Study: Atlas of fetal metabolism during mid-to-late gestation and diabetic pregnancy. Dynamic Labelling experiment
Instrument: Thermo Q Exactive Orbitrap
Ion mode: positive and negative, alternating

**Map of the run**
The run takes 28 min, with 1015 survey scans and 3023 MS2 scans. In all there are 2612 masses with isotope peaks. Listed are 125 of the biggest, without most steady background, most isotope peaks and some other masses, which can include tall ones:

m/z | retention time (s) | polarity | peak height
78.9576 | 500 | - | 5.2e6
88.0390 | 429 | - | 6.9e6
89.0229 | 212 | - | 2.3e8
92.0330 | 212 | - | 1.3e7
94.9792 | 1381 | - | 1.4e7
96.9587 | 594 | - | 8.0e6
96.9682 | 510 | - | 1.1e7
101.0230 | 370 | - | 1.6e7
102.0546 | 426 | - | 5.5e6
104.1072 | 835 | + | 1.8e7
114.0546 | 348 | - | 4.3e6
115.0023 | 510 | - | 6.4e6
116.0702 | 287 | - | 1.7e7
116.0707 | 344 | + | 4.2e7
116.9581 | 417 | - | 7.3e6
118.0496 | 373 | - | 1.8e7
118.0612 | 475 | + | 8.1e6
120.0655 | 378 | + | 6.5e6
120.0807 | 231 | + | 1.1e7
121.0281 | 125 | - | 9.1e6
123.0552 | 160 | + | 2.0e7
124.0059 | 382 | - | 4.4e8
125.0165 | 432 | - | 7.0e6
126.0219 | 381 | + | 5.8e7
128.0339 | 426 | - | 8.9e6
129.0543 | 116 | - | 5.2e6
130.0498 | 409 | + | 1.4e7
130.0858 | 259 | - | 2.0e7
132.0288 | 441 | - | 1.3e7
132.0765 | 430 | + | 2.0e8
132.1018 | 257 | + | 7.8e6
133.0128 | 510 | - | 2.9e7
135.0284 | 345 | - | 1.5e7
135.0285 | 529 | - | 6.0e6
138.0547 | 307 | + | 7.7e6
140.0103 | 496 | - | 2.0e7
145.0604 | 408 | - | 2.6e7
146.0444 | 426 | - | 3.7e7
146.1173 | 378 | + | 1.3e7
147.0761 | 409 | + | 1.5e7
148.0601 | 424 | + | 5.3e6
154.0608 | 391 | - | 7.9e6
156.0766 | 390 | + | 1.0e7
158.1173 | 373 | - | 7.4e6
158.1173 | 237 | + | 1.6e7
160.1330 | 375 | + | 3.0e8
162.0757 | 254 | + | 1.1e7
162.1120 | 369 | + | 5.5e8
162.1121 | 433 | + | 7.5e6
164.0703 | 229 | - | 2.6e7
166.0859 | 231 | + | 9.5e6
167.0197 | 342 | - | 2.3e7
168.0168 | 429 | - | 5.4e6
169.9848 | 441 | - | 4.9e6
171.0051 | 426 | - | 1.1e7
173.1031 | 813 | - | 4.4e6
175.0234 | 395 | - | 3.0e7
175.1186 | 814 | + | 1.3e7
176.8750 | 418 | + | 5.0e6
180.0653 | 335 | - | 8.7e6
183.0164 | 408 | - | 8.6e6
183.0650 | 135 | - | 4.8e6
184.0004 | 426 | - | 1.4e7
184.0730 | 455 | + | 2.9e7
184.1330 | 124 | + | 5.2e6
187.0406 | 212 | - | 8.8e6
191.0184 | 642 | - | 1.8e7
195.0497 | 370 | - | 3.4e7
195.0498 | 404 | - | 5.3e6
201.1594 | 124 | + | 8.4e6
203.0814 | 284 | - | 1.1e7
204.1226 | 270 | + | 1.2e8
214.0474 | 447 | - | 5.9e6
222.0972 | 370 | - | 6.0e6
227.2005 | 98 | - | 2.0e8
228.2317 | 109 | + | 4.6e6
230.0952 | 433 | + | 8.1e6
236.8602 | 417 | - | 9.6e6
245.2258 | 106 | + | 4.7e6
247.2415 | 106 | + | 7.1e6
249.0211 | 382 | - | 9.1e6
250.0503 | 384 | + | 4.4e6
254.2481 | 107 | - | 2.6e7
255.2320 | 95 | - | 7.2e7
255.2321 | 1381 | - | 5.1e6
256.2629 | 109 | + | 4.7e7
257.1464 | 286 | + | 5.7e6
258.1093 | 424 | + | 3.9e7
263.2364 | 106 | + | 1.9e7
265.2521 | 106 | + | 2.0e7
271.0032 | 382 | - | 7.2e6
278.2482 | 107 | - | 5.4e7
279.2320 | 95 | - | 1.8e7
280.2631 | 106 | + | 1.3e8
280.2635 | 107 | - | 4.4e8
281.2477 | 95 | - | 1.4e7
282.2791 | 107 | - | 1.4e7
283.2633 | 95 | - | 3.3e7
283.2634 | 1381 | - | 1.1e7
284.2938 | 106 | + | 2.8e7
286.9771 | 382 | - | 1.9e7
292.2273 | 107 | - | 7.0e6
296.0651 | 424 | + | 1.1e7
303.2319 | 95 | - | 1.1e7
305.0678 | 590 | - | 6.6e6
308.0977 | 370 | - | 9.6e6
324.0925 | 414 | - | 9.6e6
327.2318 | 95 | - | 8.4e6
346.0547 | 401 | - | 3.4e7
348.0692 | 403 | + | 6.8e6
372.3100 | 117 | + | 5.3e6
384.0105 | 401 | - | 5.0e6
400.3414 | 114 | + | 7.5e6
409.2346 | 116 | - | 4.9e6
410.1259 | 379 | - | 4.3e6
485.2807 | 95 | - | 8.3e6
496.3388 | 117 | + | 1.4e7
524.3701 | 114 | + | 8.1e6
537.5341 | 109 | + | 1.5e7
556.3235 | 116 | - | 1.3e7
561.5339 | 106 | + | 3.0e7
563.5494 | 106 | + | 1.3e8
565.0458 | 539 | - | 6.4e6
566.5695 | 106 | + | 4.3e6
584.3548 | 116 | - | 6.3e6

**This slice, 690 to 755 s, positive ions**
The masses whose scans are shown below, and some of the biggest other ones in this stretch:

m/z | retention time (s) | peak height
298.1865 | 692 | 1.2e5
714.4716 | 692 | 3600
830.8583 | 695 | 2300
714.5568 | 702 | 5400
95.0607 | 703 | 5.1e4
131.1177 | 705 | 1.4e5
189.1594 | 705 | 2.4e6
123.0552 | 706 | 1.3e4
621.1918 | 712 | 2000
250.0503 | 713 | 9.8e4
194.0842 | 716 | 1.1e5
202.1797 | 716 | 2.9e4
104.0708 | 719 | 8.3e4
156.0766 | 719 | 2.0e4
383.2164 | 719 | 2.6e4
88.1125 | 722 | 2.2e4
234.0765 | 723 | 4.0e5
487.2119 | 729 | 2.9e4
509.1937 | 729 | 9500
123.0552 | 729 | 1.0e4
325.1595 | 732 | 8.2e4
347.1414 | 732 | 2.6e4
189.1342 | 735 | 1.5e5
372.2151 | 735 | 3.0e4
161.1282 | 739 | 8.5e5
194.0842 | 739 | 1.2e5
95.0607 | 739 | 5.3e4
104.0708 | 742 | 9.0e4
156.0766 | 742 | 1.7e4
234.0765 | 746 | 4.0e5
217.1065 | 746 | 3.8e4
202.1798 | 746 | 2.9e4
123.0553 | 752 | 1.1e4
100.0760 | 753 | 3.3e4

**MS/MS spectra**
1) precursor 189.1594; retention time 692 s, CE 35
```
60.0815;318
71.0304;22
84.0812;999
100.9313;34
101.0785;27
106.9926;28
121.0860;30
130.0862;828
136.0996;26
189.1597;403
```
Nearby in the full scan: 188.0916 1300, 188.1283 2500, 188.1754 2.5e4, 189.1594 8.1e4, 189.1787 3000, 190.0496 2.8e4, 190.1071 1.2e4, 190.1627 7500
Ion formula C9H21N2O2+; adduct and structure open. Likely class: Carboxylic acids and derivatives.
Peak assignments:
  189.1597 = precursor
  130.0862 = C6H12NO2+ (C3H9N lost)
  84.0812 = C5H10N+
  60.0815 = C3H10N+

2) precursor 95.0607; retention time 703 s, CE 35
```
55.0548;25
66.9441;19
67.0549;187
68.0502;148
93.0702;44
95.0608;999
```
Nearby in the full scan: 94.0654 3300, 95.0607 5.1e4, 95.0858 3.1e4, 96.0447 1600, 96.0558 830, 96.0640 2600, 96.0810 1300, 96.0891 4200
C5H7N2+; most likely C5H6N2 as [M+H]+. No structure assigned.

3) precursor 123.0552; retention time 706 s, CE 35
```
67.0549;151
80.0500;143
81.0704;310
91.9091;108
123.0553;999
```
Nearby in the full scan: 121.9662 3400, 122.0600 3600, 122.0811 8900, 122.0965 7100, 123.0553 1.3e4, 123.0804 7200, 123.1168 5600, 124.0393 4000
C6H7N2O+; most likely C6H6N2O as [M+H]+. No structure assigned. The spectrum may be mixed.

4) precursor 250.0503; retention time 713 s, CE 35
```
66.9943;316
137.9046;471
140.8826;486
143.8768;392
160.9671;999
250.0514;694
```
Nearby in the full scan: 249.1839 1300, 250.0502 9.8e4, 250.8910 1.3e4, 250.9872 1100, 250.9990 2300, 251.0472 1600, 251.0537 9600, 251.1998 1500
Reads as inorganic or metal-containing ion.

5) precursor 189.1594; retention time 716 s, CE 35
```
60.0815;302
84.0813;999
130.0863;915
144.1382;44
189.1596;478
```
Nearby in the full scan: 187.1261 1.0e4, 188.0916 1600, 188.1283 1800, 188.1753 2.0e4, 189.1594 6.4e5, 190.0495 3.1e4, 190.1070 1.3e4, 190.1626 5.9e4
Ion formula C9H21N2O2+; adduct and structure open. Likely class: Carboxylic acids and derivatives.
Peak assignments:
  189.1596 = precursor
  144.1382 = C8H18NO+ (CH3NO lost)
  130.0863 = C6H12NO2+ (C3H9N lost)
  84.0813 = C5H10N+
  60.0815 = C3H10N+

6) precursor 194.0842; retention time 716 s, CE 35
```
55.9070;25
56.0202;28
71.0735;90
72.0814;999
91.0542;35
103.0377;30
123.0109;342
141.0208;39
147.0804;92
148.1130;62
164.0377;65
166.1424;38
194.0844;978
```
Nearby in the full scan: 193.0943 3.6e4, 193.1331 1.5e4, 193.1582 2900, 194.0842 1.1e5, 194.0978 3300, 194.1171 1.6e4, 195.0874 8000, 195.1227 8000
Best ion formula, uncertain: C7H16NO3S+.
Peak assignments:
  194.0844 = precursor
  164.0377 = C5H10NO3S+ (C2H6 lost)
  123.0109 = C3H7O3S+ (C4H9N lost)
  72.0814 = C4H10N+

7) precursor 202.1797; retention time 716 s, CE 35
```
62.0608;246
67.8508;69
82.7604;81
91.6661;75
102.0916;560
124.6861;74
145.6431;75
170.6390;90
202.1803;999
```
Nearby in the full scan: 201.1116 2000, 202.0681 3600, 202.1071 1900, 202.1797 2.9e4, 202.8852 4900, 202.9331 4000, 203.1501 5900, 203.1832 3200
Likely 4-Hydroxy-1-(2-hydroxyethyl)-2,2,6,6-tetramethylpiperidine, CC1(C)CC(O)CC(C)(C)N1CCO or a close isomer (C11H23NO2, [M+H]+).
Ranked candidates for C11H23NO2 [M+H]+:
  4-Hydroxy-1-(2-hydroxyethyl)-2,2,6,6-tetramethylpiperidine, CC1(C)CC(O)CC(C)(C)N1CCO (35%)
  not listed (65%)
Peak assignments:
  202.1803 = precursor
  102.0916 = C5H12NO+
  62.0608 = C2H8NO+

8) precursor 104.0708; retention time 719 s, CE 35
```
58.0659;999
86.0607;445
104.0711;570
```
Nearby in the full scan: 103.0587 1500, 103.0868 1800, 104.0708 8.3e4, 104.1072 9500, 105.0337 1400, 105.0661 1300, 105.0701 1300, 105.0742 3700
Tentatively 3-aminoisobutanoic acid, CC(CN)C(=O)O or a related isomer (C4H9NO2, [M+H]+).
Ranked candidates for C4H9NO2 [M+H]+:
  3-aminoisobutanoic acid, CC(CN)C(=O)O (35%)
  not listed (65%)
Peak assignments:
  104.0711 = precursor
  86.0607 = C4H8NO+ (H2O lost)
  58.0659 = C3H8N+ (CH2O2 lost)

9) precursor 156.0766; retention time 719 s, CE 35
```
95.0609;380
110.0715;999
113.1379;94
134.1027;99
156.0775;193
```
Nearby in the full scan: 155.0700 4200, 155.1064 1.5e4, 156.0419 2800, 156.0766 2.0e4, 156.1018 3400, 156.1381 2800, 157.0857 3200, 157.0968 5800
C6H10N3O2+; most likely C6H9N3O2 as [M+H]+. No structure assigned.
Ranked candidates for C6H9N3O2 [M+H]+:
  histidine, NC(Cc1c[nH]cn1)C(=O)O (38%)
  3-Imidazolyl-alanine, NC(Cc1ncc[nH]1)C(=O)O (10%)
  Cc1ncc(N)n1CC(=O)O (in silico) (3%)
  not listed (49%)
Peak assignments:
  156.0775 = precursor
  110.0715 = C5H8N3+ (CH2O2 lost)
  95.0609 = C5H7N2+ (CH3NO2 lost)

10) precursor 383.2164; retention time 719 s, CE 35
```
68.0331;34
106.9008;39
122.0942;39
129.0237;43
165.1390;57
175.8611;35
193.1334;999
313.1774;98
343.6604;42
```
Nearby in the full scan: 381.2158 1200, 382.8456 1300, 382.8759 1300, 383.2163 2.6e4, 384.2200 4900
Candidate ion formulas, none certain: C19H31N2O6+ 0.42. Low-mass fragments fit 165.1390 C10H17N2+.

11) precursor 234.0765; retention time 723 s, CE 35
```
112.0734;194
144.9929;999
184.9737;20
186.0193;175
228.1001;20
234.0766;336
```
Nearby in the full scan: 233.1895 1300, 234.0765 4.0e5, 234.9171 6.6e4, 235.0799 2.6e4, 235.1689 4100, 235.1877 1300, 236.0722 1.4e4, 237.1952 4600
Tentatively C[N+](C)(CCO)CCCS(=O)(=O)[O-] (C7H17NO4S, [M+Na]+). Likely class: Organic sulfonic acids and derivatives.
Ranked candidates for C7H17NO4S [M+Na]+:
  C[N+](C)(CCO)CCCS(=O)(=O)[O-] (53%)
  not listed (47%)
Peak assignments:
  234.0766 = precursor
  144.9929 = C3H6NaO3S+ (C4H11NO lost)
  112.0734 = C4H11NNaO+

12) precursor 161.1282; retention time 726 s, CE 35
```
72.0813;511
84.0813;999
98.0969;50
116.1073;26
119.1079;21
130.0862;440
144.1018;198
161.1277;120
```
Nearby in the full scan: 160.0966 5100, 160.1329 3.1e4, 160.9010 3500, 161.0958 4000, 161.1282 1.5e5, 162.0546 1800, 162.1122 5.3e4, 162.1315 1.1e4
Formula C7H16N2O2, ion [M+H]+. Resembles N-Methyllysine (CNCCCCC(N)C(=O)O) but not peak for peak; possibly an isomer. (Organic acids and derivatives / Carboxylic acids and derivatives).
Peak assignments:
  161.1277 = precursor
  144.1018 = C7H14NO2+ (NH3 lost)
  130.0862 = C6H12NO2+ (CH5N lost)
  116.1073 = C6H14NO+ (CH3NO lost)
  98.0969 = C6H12N+ (CH5NO2 lost)
  84.0813 = C5H10N+ (C2H7NO2 lost)

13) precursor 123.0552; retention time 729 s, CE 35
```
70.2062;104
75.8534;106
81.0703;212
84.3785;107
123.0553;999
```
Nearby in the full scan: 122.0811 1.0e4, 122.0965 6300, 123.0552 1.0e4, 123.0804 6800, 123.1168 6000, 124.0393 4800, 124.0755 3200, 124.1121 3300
Ion formula C6H7N2O+; adduct and structure open. A better scan would help confirm this. The spectrum may be mixed.

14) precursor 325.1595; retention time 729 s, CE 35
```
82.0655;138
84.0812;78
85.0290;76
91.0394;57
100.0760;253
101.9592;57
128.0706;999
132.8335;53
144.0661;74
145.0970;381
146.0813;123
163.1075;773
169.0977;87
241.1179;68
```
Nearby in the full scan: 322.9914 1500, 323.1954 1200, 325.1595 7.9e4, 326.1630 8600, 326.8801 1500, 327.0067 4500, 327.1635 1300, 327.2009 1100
Likely 5-(beta-galactosyloxy)-lysine, NCC(CCC(N)C(=O)O)OC1OC(CO)C(O)C(O)C1O or a close isomer (C12H24N2O8, [M+H]+). Likely class: Fatty Acyls.
Peak assignments:
  241.1179 = C11H17N2O4+
  169.0977 = C8H13N2O2+
  163.1075 = C6H15N2O3+
  146.0813 = C6H12NO3+
  145.0970 = C6H13N2O2+
  144.0661 = C6H10NO3+
  128.0706 = C6H10NO2+
  100.0760 = C5H10NO+
  91.0394 = C3H7O3+
  85.0290 = C4H5O2+
  84.0812 = C5H10N+
  82.0655 = C5H8N+

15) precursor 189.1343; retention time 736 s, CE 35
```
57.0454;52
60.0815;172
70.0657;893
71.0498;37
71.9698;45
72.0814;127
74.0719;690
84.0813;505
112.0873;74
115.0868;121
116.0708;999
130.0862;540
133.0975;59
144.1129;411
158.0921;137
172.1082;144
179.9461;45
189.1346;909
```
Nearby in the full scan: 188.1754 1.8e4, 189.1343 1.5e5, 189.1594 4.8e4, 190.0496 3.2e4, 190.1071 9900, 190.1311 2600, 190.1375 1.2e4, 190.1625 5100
[M+H]+ of C7H16N4O2. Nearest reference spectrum Targinine, CNC(=N)NCCCC(N)C(=O)O; the fit is partial, so an isomer is as likely. Belongs to Organic acids and derivatives / Carboxylic acids and derivatives.
Peak assignments:
  189.1346 = precursor
  172.1082 = C7H14N3O2+ (NH3 lost)
  158.0921 = C6H12N3O2+ (CH5N lost)
  144.1129 = C6H14N3O+ (CH3NO lost)
  133.0975 = C5H13N2O2+ (C2H4N2 lost)
  116.0708 = C5H10NO2+ (C2H7N3 lost)
  115.0868 = C5H11N2O+ (C2H6N2O lost)
  112.0873 = C5H10N3+ (C2H7NO2 lost)
  72.0814 = C4H10N+
  71.0498 = C4H7O+
  70.0657 = C4H8N+
  57.0454 = C2H5N2+

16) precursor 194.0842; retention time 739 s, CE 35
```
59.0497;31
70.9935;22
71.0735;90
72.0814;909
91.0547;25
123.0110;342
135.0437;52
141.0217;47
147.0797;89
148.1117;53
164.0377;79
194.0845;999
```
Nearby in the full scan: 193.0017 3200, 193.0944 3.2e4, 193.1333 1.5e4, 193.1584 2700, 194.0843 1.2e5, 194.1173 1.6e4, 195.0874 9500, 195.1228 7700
Best ion formula, uncertain: C7H16NO3S+.
Peak assignments:
  194.0845 = precursor
  164.0377 = C5H10NO3S+ (C2H6 lost)
  123.0110 = C3H7O3S+ (C4H9N lost)
  72.0814 = C4H10N+

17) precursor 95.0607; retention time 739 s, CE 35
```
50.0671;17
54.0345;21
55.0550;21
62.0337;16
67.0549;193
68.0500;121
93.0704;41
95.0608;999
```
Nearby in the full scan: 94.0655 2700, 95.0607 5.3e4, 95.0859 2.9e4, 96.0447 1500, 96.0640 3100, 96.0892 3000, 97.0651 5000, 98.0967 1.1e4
C5H7N2+; most likely C5H6N2 as [M+H]+. No structure assigned.

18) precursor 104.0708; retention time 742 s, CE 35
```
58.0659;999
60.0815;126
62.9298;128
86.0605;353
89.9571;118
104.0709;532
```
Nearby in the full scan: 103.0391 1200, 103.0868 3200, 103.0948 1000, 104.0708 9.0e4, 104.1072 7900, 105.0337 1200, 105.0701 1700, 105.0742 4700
C4H10NO2+; most likely C4H9NO2 as [M+H]+. No structure assigned.
Ranked candidates for C4H9NO2 [M+H]+:
  2-(dimethylamino)-2-hydroxyacetaldehyde, CN(C)C(O)C=O (6%)
  N-Methyl-alanine, CNC(C)C(=O)O (3%)
  3-amino-1-hydroxybutan-2-one, CC(N)C(=O)CO (3%)
  not listed (88%)
Peak assignments:
  104.0709 = precursor
  86.0605 = C4H8NO+ (H2O lost)
  60.0815 = C3H10N+ (CO2 lost)
  58.0659 = C3H8N+ (CH2O2 lost)

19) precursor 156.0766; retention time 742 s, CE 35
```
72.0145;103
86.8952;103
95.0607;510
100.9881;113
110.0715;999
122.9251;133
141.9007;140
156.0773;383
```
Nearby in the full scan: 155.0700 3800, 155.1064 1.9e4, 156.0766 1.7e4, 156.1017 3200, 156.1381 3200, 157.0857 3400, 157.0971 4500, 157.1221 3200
C6H10N3O2+; most likely C6H9N3O2 as [M+H]+. No structure assigned. Likely class: Carboxylic acids and derivatives.
Ranked candidates for C6H9N3O2 [M+H]+:
  histidine, NC(Cc1c[nH]cn1)C(=O)O (48%)
  3-Imidazolyl-alanine, NC(Cc1ncc[nH]1)C(=O)O (7%)
  Cc1ncc(N)n1CC(=O)O (in silico) (4%)
  not listed (41%)
Peak assignments:
  156.0773 = precursor
  110.0715 = C5H8N3+ (CH2O2 lost)
  95.0607 = C5H7N2+ (CH3NO2 lost)

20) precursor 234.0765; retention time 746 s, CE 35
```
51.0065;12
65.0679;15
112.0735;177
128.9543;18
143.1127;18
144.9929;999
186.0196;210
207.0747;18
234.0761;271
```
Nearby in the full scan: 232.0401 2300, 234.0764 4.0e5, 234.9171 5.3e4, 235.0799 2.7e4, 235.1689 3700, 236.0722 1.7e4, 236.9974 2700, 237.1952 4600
Tentatively C[N+](C)(CCO)CCCS(=O)(=O)[O-] (C7H17NO4S, [M+Na]+). Likely class: Organic sulfonic acids and derivatives.
Ranked candidates for C7H17NO4S [M+Na]+:
  C[N+](C)(CCO)CCCS(=O)(=O)[O-] (52%)
  not listed (48%)
Peak assignments:
  234.0761 = precursor
  144.9929 = C3H6NaO3S+ (C4H11NO lost)
  112.0735 = C4H11NNaO+

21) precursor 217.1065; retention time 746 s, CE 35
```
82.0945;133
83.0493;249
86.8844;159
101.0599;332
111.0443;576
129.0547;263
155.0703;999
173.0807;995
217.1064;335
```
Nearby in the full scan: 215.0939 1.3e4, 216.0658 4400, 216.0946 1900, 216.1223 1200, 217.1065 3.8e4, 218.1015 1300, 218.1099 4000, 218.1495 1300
C10H17O5+; most likely C10H16O5 as [M+H]+. No structure assigned.
Peak assignments:
  217.1064 = precursor
  173.0807 = C8H13O4+ (C2H4O lost)
  155.0703 = C8H11O3+ (C2H6O2 lost)
  129.0547 = C6H9O3+ (C4H8O2 lost)
  111.0443 = C6H7O2+
  101.0599 = C5H9O2+
  83.0493 = C5H7O+

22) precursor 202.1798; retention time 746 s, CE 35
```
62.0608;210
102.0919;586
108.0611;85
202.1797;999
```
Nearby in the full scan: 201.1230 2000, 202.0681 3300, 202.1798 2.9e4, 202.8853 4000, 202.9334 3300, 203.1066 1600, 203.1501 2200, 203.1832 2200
Ion formula C11H24NO2+; adduct and structure open.
Ranked candidates for C11H23NO2 [M+H]+:
  4-Hydroxy-1-(2-hydroxyethyl)-2,2,6,6-tetramethylpiperidine, CC1(C)CC(O)CC(C)(C)N1CCO (46%)
  not listed (54%)
Peak assignments:
  202.1797 = precursor
  102.0919 = C5H12NO+
  62.0608 = C2H8NO+

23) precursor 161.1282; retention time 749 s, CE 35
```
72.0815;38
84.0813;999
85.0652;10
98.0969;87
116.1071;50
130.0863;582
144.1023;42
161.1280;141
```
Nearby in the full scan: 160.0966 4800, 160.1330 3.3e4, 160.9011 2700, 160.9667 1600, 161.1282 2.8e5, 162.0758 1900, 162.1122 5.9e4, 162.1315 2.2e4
Putatively N-Methyllysine (C7H16N2O2, [M+H]+): CNCCCCC(N)C(=O)O. Class: Organic acids and derivatives > Carboxylic acids and derivatives.
Peak assignments:
  161.1280 = precursor
  144.1023 = C7H14NO2+ (NH3 lost)
  130.0863 = C6H12NO2+ (CH5N lost)
  116.1071 = C6H14NO+ (CH3NO lost)
  98.0969 = C6H12N+ (CH5NO2 lost)
  85.0652 = C5H9O+ (C2H8N2O lost)
  84.0813 = C5H10N+ (C2H7NO2 lost)

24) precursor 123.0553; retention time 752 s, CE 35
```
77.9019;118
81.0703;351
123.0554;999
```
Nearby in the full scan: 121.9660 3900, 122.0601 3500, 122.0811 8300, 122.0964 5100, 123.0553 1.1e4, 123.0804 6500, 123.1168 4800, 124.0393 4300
Ion formula C6H7N2O+; adduct and structure open. A better scan would help confirm this. The spectrum may be mixed.

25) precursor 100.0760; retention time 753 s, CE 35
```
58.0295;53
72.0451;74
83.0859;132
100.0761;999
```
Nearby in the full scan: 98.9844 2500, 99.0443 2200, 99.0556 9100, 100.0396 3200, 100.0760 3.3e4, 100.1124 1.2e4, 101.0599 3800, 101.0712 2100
Ion formula C5H10NO+; adduct and structure open.

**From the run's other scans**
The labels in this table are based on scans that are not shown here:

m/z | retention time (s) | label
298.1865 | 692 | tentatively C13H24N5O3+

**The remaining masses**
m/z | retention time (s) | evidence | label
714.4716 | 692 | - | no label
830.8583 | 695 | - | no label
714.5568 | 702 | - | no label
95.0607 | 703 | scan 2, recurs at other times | probably C5H6N2 [M+H]+ (perhaps background, or a peak's tail)
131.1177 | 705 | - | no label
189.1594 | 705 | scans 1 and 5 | C9H21N2O2+
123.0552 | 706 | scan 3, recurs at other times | probably C6H6N2O [M+H]+ (the spectrum may be mixed) (perhaps background, or a peak's tail)
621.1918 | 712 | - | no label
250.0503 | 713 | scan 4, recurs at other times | probably an inorganic or metal-containing ion (perhaps background, or a peak's tail)
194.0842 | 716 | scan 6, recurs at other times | tentatively C7H16NO3S+ (perhaps background, or a peak's tail)
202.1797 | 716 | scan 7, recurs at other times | likely 4-Hydroxy-1-(2-hydroxyethyl)-2,2,6,6-tetramethylpiperidine or an isomer, C11H23NO2 [M+H]+, usually a lab contaminant (perhaps background, or a peak's tail)
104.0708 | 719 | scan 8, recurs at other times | tentatively 3-aminoisobutanoic acid or an isomer, C4H9NO2 [M+H]+ (perhaps background, or a peak's tail)
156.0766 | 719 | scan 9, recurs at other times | probably C6H9N3O2 [M+H]+ (perhaps background, or a peak's tail)
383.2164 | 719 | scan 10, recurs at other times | no label (perhaps background, or a peak's tail)
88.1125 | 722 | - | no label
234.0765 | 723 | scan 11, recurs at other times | tentatively C[N+](C)(CCO)CCCS(=O)(=O)[O-], C7H17NO4S [M+Na]+, usually a lab contaminant (perhaps background, or a peak's tail)
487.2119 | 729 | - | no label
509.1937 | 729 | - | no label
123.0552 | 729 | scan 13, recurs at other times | probably C6H7N2O+ (the spectrum may be mixed) (perhaps background, or a peak's tail)
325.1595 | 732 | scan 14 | likely 5-(beta-galactosyloxy)-lysine or an isomer, C12H24N2O8 [M+H]+
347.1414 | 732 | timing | probably [M+Na]+ of the molecule that gives 325.1595 (likely 5-(beta-galactosyloxy)-lysine or an isomer)
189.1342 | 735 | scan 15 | tentatively Targinine or an isomer, C7H16N4O2 [M+H]+
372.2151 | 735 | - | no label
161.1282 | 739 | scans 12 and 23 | putatively N-Methyllysine, C7H16N2O2 [M+H]+
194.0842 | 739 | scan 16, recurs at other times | tentatively C7H16NO3S+ (perhaps background, or a peak's tail)
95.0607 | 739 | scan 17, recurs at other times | probably C5H6N2 [M+H]+ (perhaps background, or a peak's tail)
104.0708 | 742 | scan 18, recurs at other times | probably C4H9NO2 [M+H]+ (perhaps background, or a peak's tail)
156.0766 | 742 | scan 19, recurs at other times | probably C6H9N3O2 [M+H]+ (perhaps background, or a peak's tail)
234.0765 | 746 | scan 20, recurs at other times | tentatively C[N+](C)(CCO)CCCS(=O)(=O)[O-], C7H17NO4S [M+Na]+, usually a lab contaminant (perhaps background, or a peak's tail)
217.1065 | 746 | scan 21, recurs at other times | probably C10H16O5 [M+H]+ (perhaps background, or a peak's tail)
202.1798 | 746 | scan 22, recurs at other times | C11H24NO2+ (perhaps background, or a peak's tail)
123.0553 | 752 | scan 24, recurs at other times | probably C6H7N2O+ (the spectrum may be mixed) (perhaps background, or a peak's tail)
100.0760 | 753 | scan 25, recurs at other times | probably C5H10NO+ (perhaps background, or a peak's tail)

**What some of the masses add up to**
- At 732 s, 2 masses probably come from one molecule, likely 5-(beta-galactosyloxy)-lysine or an isomer (C12H24N2O8): 325.1595 [M+H]+ and 347.1414 [M+Na]+.